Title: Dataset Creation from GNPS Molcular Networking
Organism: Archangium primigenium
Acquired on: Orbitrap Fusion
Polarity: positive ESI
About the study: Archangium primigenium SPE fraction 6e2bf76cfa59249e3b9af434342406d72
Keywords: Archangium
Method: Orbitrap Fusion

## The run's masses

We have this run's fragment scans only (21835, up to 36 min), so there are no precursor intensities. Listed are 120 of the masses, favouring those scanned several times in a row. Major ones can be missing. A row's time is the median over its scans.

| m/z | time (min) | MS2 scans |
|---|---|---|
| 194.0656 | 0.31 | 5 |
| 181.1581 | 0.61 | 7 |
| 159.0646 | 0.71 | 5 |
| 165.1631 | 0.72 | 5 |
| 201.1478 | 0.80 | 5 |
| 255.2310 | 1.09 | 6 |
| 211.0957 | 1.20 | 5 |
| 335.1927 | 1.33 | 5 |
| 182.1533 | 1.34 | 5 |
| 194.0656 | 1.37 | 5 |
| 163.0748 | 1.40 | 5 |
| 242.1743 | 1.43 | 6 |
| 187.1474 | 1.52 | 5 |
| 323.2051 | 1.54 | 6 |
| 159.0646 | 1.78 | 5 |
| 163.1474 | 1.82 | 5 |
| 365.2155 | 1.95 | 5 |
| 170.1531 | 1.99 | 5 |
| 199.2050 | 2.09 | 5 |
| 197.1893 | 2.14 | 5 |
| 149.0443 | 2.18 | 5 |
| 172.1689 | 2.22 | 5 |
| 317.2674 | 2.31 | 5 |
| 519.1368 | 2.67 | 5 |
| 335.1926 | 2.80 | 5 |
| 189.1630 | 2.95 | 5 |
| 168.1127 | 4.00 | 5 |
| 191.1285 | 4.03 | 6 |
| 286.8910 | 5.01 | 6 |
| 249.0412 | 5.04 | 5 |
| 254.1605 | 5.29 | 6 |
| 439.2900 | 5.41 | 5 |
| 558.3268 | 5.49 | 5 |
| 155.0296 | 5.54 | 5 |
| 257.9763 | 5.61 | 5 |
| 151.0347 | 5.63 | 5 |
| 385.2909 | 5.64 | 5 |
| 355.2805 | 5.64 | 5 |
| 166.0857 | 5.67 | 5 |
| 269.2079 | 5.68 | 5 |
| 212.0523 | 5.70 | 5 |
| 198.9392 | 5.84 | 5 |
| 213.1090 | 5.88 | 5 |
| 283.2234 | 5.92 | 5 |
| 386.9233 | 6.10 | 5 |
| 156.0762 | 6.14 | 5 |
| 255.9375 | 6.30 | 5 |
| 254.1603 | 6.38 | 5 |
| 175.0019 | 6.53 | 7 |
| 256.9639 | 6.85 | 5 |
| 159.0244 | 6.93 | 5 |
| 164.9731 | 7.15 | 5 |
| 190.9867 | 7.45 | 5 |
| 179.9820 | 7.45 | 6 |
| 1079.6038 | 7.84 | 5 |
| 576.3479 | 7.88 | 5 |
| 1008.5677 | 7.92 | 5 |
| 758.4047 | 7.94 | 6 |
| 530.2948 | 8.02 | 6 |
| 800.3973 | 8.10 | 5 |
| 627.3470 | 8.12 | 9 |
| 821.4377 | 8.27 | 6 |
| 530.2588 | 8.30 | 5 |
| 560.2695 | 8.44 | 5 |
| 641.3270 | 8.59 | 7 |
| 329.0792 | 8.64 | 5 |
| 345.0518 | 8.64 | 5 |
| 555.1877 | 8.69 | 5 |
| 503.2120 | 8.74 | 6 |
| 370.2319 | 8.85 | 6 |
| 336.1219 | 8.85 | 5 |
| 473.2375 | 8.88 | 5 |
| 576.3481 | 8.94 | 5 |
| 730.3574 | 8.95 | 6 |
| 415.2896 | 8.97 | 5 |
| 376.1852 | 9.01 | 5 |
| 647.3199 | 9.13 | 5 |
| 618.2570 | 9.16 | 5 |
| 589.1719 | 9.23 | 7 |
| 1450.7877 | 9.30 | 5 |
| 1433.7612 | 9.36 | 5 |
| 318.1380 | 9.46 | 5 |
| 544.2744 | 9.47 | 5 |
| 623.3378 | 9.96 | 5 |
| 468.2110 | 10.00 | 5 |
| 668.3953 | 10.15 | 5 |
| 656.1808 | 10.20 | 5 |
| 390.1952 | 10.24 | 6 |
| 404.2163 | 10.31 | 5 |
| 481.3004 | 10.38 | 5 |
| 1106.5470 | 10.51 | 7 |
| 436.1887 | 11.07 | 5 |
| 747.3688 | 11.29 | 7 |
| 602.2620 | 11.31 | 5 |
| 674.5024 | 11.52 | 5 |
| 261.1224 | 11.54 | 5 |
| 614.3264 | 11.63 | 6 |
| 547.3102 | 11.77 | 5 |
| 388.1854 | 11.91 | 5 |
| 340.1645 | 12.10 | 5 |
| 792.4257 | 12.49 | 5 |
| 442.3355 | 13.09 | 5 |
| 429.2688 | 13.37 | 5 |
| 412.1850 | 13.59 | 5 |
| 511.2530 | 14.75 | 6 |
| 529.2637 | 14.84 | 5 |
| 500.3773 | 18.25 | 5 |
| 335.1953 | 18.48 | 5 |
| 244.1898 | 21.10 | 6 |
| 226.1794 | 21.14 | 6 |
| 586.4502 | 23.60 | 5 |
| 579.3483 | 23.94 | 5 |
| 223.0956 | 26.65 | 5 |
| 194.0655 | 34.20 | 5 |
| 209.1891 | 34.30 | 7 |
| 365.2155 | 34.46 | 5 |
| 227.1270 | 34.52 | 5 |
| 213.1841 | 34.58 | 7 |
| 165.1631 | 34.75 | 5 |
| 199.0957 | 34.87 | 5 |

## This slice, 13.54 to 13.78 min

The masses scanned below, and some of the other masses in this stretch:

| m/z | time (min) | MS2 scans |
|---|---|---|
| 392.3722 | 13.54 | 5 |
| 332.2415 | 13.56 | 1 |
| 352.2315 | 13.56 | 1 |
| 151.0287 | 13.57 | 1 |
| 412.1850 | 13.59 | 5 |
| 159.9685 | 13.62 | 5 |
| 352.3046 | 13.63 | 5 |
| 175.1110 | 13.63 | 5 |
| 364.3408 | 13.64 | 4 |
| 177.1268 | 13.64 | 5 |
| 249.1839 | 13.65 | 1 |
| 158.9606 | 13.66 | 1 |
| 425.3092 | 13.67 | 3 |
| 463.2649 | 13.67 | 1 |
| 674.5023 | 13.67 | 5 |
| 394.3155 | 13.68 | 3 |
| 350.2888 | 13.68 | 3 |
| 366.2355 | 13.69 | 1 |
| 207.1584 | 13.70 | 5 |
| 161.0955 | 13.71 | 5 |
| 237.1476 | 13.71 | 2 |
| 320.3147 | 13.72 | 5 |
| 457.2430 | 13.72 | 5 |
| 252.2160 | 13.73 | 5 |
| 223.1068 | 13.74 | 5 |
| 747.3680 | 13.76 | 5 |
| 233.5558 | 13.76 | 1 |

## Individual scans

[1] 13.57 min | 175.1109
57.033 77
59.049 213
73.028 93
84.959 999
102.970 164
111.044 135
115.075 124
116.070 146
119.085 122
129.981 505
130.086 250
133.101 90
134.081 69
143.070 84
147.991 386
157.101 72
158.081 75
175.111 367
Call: Ion formula probably C12H15O+. The call may need more than this one scan. Some main peaks are unassigned, so the spectrum may be mixed.

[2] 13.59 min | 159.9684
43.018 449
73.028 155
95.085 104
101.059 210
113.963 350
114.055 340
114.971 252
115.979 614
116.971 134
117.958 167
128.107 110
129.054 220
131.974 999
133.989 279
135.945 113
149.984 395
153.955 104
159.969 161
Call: Probably not a sample metabolite as such: iron adduct ion, FeC3H6NO3+. (p = 0.97)

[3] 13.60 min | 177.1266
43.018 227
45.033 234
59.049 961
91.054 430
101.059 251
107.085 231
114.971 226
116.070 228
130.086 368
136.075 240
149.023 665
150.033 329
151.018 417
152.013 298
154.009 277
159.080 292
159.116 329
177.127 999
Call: C12H17O+; most likely C12H16O as [M+H]+. No structure assigned.

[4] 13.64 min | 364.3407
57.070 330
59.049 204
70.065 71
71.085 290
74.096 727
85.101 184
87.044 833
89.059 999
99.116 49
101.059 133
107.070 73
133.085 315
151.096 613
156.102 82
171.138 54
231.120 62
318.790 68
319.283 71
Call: Ion formula probably C20H46NO4+. (p = 0.83).
Annotated peaks:
- 57.070: C4H9+
- 59.049: C3H7O+
- 71.085: C5H11+
- 85.101: C6H13+
- 87.044: C4H7O2+
- 99.116: C7H15+
- 101.059: C5H9O2+
- 107.070: C4H11O3+
- 151.096: C6H15O4+
- 171.138: C10H19O2+
- 319.283: C18H39O4+

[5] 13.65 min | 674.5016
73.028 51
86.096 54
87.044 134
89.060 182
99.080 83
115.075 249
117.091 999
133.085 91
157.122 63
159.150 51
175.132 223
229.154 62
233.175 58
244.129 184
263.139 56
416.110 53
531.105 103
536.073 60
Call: Likely PPG (11), CC(O)COC(C)COC(C)COC(C)COC(C)COC(C)COC(C)COC(C)COC(C)COC(C)COC(C)CO or a close isomer (C33H68O12, [M+NH4]+). (p = 0.73).
Ranked candidates for C33H68O12 [M+NH4]+:
- PPG (11), CC(O)COC(C)COC(C)COC(C)COC(C)COC(C)COC(C)COC(C)COC(C)COC(C)COC(C)CO: 32%
- not listed: 68%
Annotated peaks:
- 73.028: C3H5O2+
- 87.044: C4H7O2+
- 89.060: C4H9O2+
- 99.080: C6H11O+
- 115.075: C6H11O2+
- 117.091: C6H13O2+
- 133.085: C6H13O3+
- 157.122: C9H17O2+
- 175.132: C9H19O3+
- 233.175: C12H25O4+

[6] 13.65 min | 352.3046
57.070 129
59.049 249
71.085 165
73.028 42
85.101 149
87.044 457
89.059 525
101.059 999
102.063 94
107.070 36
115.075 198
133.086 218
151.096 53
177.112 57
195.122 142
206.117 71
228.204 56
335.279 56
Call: [M+NH4]+ of C18H38O5; a weak lead is 2-[2-[2-(2-decoxyethoxy)ethoxy]ethoxy]ethanol, CCCCCCCCCCOCCOCCOCCOCCO or something close to it. (p = 0.51). Class: Organooxygen compounds.
Annotated peaks:
- 57.070: C4H9+
- 59.049: C3H7O+
- 71.085: C5H11+
- 73.028: C3H5O2+
- 85.101: C6H13+
- 87.044: C4H7O2+
- 101.059: C5H9O2+
- 115.075: C6H11O2+
- 151.096: C6H15O4+
- 195.122: C8H19O5+
- 335.279: C18H39O5+

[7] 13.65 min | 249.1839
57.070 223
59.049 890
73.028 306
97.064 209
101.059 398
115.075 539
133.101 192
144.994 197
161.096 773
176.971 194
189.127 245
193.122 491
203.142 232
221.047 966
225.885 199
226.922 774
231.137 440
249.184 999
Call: Ion formula probably C16H25O2+. (p = 0.75).
Annotated peaks:
- 57.070: C4H9+
- 59.049: C3H7O+
- 73.028: C3H5O2+
- 97.064: C6H9O+
- 101.059: C5H9O2+
- 115.075: C6H11O2+
- 133.101: C10H13+
- 161.096: C11H13O+
- 189.127: C13H17O+
- 193.122: C12H17O2+
- 203.142: C14H19O+
- 249.184: precursor

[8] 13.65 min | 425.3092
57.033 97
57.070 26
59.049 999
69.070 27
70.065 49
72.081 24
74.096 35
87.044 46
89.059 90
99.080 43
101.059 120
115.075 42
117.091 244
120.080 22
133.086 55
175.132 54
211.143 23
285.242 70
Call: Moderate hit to PPG (7), CC(O)COC(C)COC(C)COC(C)COC(C)COC(C)COC(C)CO; C21H44O8 as [M+H]+. The formula is firmer than the structure.
Annotated peaks:
- 57.033: C3H5O+
- 59.049: C3H7O+
- 89.059: C4H9O2+
- 99.080: C6H11O+
- 115.075: C6H11O2+
- 117.091: C6H13O2+
- 175.132: C9H19O3+

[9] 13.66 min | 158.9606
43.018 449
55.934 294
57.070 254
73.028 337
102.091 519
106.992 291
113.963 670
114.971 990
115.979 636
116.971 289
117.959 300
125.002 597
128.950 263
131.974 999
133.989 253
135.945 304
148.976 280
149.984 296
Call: Probably not a sample metabolite as such: iron adduct ion, FeC3H5NO3+. (p = 0.96)

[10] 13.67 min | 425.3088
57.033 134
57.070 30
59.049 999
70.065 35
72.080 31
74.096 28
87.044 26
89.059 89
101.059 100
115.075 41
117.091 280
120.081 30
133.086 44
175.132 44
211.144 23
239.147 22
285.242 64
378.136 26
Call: Level 3: C21H44O8 | [M+H]+ | PPG (7) or isomer | CC(O)COC(C)COC(C)COC(C)COC(C)COC(C)COC(C)CO.
Annotated peaks:
- 57.033: C3H5O+
- 59.049: C3H7O+
- 89.059: C4H9O2+
- 115.075: C6H11O2+
- 117.091: C6H13O2+
- 175.132: C9H19O3+

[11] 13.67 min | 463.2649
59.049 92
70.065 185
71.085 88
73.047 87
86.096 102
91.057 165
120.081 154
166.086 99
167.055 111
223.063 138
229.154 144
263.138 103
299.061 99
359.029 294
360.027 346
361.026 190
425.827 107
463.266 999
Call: Appears at about the same time as scan 8, and the two masses fit one molecule, C21H44O8, as [M+H]+ there and [M+K]+ here. Going by this scan only: Reads as siloxane background ion. (p = 0.95)

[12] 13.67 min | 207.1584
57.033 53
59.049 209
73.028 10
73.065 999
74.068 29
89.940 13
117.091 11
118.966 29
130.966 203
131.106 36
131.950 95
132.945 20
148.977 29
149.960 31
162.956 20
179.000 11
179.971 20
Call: C10H23O4+; most likely C10H22O4 as [M+H]+. No structure assigned. (p = 0.99). Class: Organooxygen compounds.
Ranked candidates for C10H22O4 [M+H]+:
- COCC(C)OCC(C)OCC(C)O: 37%
- 2-[2-(2-methoxypropoxy)propoxy]propan-1-ol, COC(C)COC(C)COC(C)CO: 7%
- 1-[2-(2-methoxypropoxy)propoxy]propan-2-ol, COC(C)COC(C)COCC(C)O: 5%
- not listed: 51%
Annotated peaks:
- 57.033: C3H5O+
- 59.049: C3H7O+
- 73.065: C4H9O+

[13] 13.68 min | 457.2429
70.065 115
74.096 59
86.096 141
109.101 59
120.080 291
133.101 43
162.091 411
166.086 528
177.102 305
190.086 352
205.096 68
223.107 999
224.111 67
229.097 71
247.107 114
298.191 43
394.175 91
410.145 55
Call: C24H33N4O5+; most likely C24H29N3O5 as [M+NH4]+. No structure assigned. (p = 0.97). Class: Polypeptides.
Annotated peaks:
- 70.065: C4H8N+
- 74.096: C4H12N+
- 86.096: C5H12N+
- 109.101: C8H13+
- 120.080: C8H10N+
- 133.101: C10H13+
- 162.091: C10H12NO+
- 166.086: C9H12NO2+
- 177.102: C10H13N2O+
- 190.086: C11H12NO2+
- 205.096: C11H13N2O2+
- 223.107: C11H15N2O3+
- 229.097: C13H13N2O2+
- 247.107: C13H15N2O3+
- 298.191: C18H24N3O+
- 394.175: C22H24N3O4+

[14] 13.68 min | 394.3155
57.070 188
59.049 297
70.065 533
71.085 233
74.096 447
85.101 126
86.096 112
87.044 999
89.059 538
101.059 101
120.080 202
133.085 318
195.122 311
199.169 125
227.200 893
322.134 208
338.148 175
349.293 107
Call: Ion formula probably C20H44NO6+. (p = 0.84).
Annotated peaks:
- 57.070: C4H9+
- 59.049: C3H7O+
- 71.085: C5H11+
- 85.101: C6H13+
- 87.044: C4H7O2+
- 89.059: C4H9O2+
- 101.059: C5H9O2+
- 133.085: C6H13O3+
- 195.122: C8H19O5+
- 199.169: C12H23O2+
- 349.293: C19H41O5+

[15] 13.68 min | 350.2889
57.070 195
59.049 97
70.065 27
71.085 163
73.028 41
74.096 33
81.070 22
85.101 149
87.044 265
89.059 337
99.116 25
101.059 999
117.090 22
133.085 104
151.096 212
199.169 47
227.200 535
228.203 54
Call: C18H40NO5+; most likely C18H36O5 as [M+NH4]+. No structure assigned. (p = 0.91).
Ranked candidates for C18H36O5 [M+NH4]+:
- 2-[2-(2-hydroxyethoxy)ethoxy]ethyl dodecanoate, CCCCCCCCCCCC(=O)OCCOCCOCCO: 23%
- not listed: 77%
Annotated peaks:
- 57.070: C4H9+
- 59.049: C3H7O+
- 71.085: C5H11+
- 73.028: C3H5O2+
- 85.101: C6H13+
- 87.044: C4H7O2+
- 101.059: C5H9O2+
- 151.096: C6H15O4+

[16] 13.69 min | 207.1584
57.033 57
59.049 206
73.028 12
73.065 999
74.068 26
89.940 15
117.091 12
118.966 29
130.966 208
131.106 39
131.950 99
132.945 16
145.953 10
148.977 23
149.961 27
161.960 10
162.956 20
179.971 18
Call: C10H23O4+; most likely C10H22O4 as [M+H]+. No structure assigned. (p = 0.99).
Ranked candidates for C10H22O4 [M+H]+:
- COCC(C)OCC(C)OCC(C)O: 37%
- 2-[2-(2-methoxypropoxy)propoxy]propan-1-ol, COC(C)COC(C)COC(C)CO: 7%
- 1-[2-(2-methoxypropoxy)propoxy]propan-2-ol, COC(C)COC(C)COCC(C)O: 5%
- not listed: 51%
Annotated peaks:
- 57.033: C3H5O+
- 59.049: C3H7O+
- 73.065: C4H9O+

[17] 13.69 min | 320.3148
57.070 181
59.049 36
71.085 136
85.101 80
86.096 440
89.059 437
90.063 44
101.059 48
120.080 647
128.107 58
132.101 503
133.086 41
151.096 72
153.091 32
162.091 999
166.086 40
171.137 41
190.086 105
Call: Ion formula probably C18H42NO3+. The call may need more than this one scan.

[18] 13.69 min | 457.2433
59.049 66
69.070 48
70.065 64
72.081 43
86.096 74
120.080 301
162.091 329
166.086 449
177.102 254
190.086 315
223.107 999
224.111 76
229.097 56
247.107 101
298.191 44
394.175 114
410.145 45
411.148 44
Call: C24H33N4O5+; most likely C24H29N3O5 as [M+NH4]+. No structure assigned. (p = 0.97).
Annotated peaks:
- 59.049: C3H7O+
- 69.070: C5H9+
- 70.065: C4H8N+
- 72.081: C4H10N+
- 86.096: C5H12N+
- 120.080: C8H10N+
- 162.091: C10H12NO+
- 166.086: C9H12NO2+
- 177.102: C10H13N2O+
- 190.086: C11H12NO2+
- 223.107: C11H15N2O3+
- 229.097: C13H13N2O2+
- 247.107: C13H15N2O3+
- 298.191: C18H24N3O+
- 394.175: C22H24N3O4+

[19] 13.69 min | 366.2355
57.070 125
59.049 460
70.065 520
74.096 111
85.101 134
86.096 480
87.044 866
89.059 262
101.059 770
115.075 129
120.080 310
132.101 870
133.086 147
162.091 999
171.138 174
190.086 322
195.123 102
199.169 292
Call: Low-mass fragments fit 171.138 C10H19O2+, 133.086 C6H13O3+, 132.101 C6H14NO2+, 120.080 C8H10N+, 115.075 C6H11O2+, 101.059 C5H9O2+, 89.059 C4H9O2+, 87.044 C4H7O2+, 86.096 C5H12N+, 85.101 C6H13+, 74.096 C4H12N+, 70.065 C4H8N+, 59.049 C3H7O+, 57.070 C4H9+. Often a marker: 120.080 (phenylalanine immonium), 89.059 (polyethylene glycol unit), 86.096 (leucine or isoleucine immonium); isomers are possible.

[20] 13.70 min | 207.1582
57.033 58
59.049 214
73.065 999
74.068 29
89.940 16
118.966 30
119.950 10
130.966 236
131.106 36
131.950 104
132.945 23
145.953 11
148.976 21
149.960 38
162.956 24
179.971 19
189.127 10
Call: C10H23O4+; most likely C10H22O4 as [M+H]+. No structure assigned. (p = 0.99). Class: Organooxygen compounds.
Ranked candidates for C10H22O4 [M+H]+:
- COCC(C)OCC(C)OCC(C)O: 37%
- 2-[2-(2-methoxypropoxy)propoxy]propan-1-ol, COC(C)COC(C)COC(C)CO: 7%
- 1-[2-(2-methoxypropoxy)propoxy]propan-2-ol, COC(C)COC(C)COCC(C)O: 5%
- not listed: 51%
Annotated peaks:
- 57.033: C3H5O+
- 59.049: C3H7O+
- 73.065: C4H9O+

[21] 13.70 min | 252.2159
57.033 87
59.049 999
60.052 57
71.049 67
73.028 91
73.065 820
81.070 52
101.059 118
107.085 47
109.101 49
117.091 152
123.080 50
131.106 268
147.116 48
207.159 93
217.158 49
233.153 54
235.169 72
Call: C12H30NO4+; most likely C12H26O4 as [M+NH4]+. No structure assigned. (p = 0.96).
Annotated peaks:
- 57.033: C3H5O+
- 59.049: C3H7O+
- 71.049: C4H7O+
- 73.028: C3H5O2+
- 73.065: C4H9O+
- 81.070: C6H9+
- 101.059: C5H9O2+
- 107.085: C8H11+
- 109.101: C8H13+
- 117.091: C6H13O2+
- 123.080: C8H11O+
- 131.106: C7H15O2+
- 207.159: C10H23O4+

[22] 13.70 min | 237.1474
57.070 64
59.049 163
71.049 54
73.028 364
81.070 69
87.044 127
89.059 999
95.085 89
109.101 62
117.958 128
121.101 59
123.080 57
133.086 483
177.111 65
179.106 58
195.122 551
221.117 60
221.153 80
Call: C14H21O3+; most likely C14H20O3 as [M+H]+. No structure assigned. (p = 0.90).
Annotated peaks:
- 57.070: C4H9+
- 59.049: C3H7O+
- 71.049: C4H7O+
- 73.028: C3H5O2+
- 81.070: C6H9+
- 87.044: C4H7O2+
- 95.085: C7H11+
- 109.101: C8H13+
- 121.101: C9H13+
- 123.080: C8H11O+
- 179.106: C11H15O2+
- 221.117: C13H17O3+

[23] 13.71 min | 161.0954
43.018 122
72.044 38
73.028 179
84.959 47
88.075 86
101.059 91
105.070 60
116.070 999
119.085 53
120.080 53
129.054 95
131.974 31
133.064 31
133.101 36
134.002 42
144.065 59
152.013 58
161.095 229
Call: Ion formula probably C11H13O+. Possibly formed in the source. Some main peaks are unassigned, so the spectrum may be mixed.

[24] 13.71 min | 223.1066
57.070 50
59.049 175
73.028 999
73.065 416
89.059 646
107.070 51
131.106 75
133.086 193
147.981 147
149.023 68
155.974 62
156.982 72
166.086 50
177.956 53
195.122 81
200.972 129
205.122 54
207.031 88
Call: C11H15N2O3+; most likely C11H14N2O3 as [M+H]+. No structure assigned. (p = 0.78).
Annotated peaks:
- 57.070: C4H9+
- 59.049: C3H7O+
- 73.028: C3H5O2+
- 73.065: C4H9O+
- 107.070: C4H11O3+
- 149.023: C8H5O3+
- 166.086: C9H12NO2+

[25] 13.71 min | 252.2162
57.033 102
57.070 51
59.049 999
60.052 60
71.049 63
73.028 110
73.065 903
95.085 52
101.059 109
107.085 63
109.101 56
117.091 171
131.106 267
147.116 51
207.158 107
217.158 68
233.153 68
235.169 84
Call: C12H30NO4+; most likely C12H26O4 as [M+NH4]+. No structure assigned. (p = 0.96).
Annotated peaks:
- 57.033: C3H5O+
- 57.070: C4H9+
- 59.049: C3H7O+
- 71.049: C4H7O+
- 73.028: C3H5O2+
- 73.065: C4H9O+
- 95.085: C7H11+
- 101.059: C5H9O2+
- 107.085: C8H11+
- 109.101: C8H13+
- 117.091: C6H13O2+
- 131.106: C7H15O2+
- 207.158: C10H23O4+

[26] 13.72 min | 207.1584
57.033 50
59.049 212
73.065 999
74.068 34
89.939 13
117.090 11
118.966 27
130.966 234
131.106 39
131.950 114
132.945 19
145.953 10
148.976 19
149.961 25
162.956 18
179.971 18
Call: C10H23O4+; most likely C10H22O4 as [M+H]+. No structure assigned. (p = 0.99).
Ranked candidates for C10H22O4 [M+H]+:
- COCC(C)OCC(C)OCC(C)O: 37%
- 2-[2-(2-methoxypropoxy)propoxy]propan-1-ol, COC(C)COC(C)COC(C)CO: 7%
- 1-[2-(2-methoxypropoxy)propoxy]propan-2-ol, COC(C)COC(C)COCC(C)O: 5%
- not listed: 51%
Annotated peaks:
- 57.033: C3H5O+
- 59.049: C3H7O+
- 73.065: C4H9O+

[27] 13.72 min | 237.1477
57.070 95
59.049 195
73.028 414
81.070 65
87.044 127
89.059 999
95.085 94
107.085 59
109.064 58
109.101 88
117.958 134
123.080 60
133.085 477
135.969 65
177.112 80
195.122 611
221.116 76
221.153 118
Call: C14H21O3+; most likely C14H20O3 as [M+H]+. No structure assigned. (p = 0.90).
Annotated peaks:
- 57.070: C4H9+
- 59.049: C3H7O+
- 73.028: C3H5O2+
- 81.070: C6H9+
- 87.044: C4H7O2+
- 95.085: C7H11+
- 107.085: C8H11+
- 109.064: C7H9O+
- 109.101: C8H13+
- 123.080: C8H11O+
- 221.116: C13H17O3+

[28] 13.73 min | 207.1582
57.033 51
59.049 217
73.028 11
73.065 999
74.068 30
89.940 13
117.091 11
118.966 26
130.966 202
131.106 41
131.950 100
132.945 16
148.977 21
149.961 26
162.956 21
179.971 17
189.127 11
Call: C10H23O4+; most likely C10H22O4 as [M+H]+. No structure assigned. (p = 0.99). Class: Organooxygen compounds.
Ranked candidates for C10H22O4 [M+H]+:
- COCC(C)OCC(C)OCC(C)O: 37%
- 2-[2-(2-methoxypropoxy)propoxy]propan-1-ol, COC(C)COC(C)COC(C)CO: 7%
- 1-[2-(2-methoxypropoxy)propoxy]propan-2-ol, COC(C)COC(C)COCC(C)O: 5%
- not listed: 51%
Annotated peaks:
- 57.033: C3H5O+
- 59.049: C3H7O+
- 73.065: C4H9O+
- 131.106: C7H15O2+

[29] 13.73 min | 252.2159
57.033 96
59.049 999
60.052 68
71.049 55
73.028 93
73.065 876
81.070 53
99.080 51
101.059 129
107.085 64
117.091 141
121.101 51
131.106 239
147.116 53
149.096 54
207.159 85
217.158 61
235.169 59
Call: C12H30NO4+; most likely C12H26O4 as [M+NH4]+. No structure assigned. (p = 0.96).
Annotated peaks:
- 57.033: C3H5O+
- 59.049: C3H7O+
- 71.049: C4H7O+
- 73.028: C3H5O2+
- 73.065: C4H9O+
- 81.070: C6H9+
- 99.080: C6H11O+
- 101.059: C5H9O2+
- 107.085: C8H11+
- 117.091: C6H13O2+
- 121.101: C9H13+
- 131.106: C7H15O2+
- 207.159: C10H23O4+

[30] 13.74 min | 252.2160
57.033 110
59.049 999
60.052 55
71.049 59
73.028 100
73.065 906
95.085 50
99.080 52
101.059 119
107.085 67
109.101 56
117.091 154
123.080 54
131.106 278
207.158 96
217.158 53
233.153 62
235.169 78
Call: C12H30NO4+; most likely C12H26O4 as [M+NH4]+. No structure assigned. (p = 0.96).
Annotated peaks:
- 57.033: C3H5O+
- 59.049: C3H7O+
- 71.049: C4H7O+
- 73.028: C3H5O2+
- 73.065: C4H9O+
- 95.085: C7H11+
- 99.080: C6H11O+
- 101.059: C5H9O2+
- 107.085: C8H11+
- 109.101: C8H13+
- 117.091: C6H13O2+
- 123.080: C8H11O+
- 131.106: C7H15O2+
- 207.158: C10H23O4+

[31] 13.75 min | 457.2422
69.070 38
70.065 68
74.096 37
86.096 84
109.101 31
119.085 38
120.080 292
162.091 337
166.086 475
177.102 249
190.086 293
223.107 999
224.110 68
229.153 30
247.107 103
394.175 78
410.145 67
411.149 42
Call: C24H33N4O5+; most likely C24H29N3O5 as [M+NH4]+. No structure assigned. (p = 0.98).
Annotated peaks:
- 70.065: C4H8N+
- 86.096: C5H12N+
- 120.080: C8H10N+
- 162.091: C10H12NO+
- 166.086: C9H12NO2+
- 177.102: C10H13N2O+
- 190.086: C11H12NO2+
- 223.107: C11H15N2O3+
- 247.107: C13H15N2O3+
- 394.175: C22H24N3O4+

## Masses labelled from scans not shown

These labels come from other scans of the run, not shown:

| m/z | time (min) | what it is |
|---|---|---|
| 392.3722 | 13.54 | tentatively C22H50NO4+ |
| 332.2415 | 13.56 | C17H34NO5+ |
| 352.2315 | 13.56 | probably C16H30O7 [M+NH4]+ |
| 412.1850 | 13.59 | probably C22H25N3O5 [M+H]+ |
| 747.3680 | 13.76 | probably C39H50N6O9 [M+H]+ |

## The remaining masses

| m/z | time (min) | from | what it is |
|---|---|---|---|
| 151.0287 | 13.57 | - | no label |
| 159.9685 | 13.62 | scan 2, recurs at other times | probably an iron adduct ion (perhaps background, or a peak's tail) |
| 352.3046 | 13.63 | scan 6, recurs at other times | tentatively 2-[2-[2-(2-decoxyethoxy)ethoxy]ethoxy]ethanol or an isomer, C18H38O5 [M+NH4]+, usually a lab contaminant (perhaps background, or a peak's tail) |
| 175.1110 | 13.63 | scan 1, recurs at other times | tentatively C12H15O+ (the spectrum may be mixed) (perhaps background, or a peak's tail) |
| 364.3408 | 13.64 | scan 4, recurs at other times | tentatively C20H46NO4+ (perhaps background, or a peak's tail) |
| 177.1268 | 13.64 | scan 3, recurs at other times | probably C12H16O [M+H]+ (perhaps background, or a peak's tail) |
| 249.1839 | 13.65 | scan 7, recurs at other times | tentatively C16H25O2+ (perhaps background, or a peak's tail) |
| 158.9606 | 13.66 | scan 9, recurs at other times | probably an iron adduct ion (perhaps background, or a peak's tail) |
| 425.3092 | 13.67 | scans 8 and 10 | tentatively PPG (7) or an isomer, C21H44O8 [M+H]+, usually a lab contaminant |
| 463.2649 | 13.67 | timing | probably [M+K]+ of the molecule that gives 425.3092 (tentatively PPG (7) or an isomer), usually a lab contaminant |
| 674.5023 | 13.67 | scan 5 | likely PPG (11) or an isomer, C33H68O12 [M+NH4]+, usually a lab contaminant |
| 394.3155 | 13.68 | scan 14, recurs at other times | tentatively C20H44NO6+ (perhaps background, or a peak's tail) |
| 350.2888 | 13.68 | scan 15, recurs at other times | probably C18H36O5 [M+NH4]+ (perhaps background, or a peak's tail) |
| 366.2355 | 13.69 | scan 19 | no label |
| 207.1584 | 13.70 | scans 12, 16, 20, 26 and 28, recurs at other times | probably C10H22O4 [M+H]+ (perhaps background, or a peak's tail) |
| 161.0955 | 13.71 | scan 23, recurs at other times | tentatively C11H13O+ (the spectrum may be mixed) (perhaps background, or a peak's tail) |
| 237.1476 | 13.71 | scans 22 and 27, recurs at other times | probably C14H20O3 [M+H]+ (perhaps background, or a peak's tail) |
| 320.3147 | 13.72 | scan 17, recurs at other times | tentatively C18H42NO3+ (perhaps background, or a peak's tail) |
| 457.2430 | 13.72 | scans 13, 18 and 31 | probably C24H29N3O5 [M+NH4]+ |
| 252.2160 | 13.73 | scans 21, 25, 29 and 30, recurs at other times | probably C12H26O4 [M+NH4]+ (perhaps background, or a peak's tail) |
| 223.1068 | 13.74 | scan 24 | probably C11H14N2O3 [M+H]+ |
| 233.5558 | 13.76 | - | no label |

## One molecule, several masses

- At 13.67 min, 2 masses probably come from one molecule, tentatively PPG (7) or an isomer (C21H44O8), usually a lab contaminant: 425.3092 [M+H]+ and 463.2649 [M+K]+.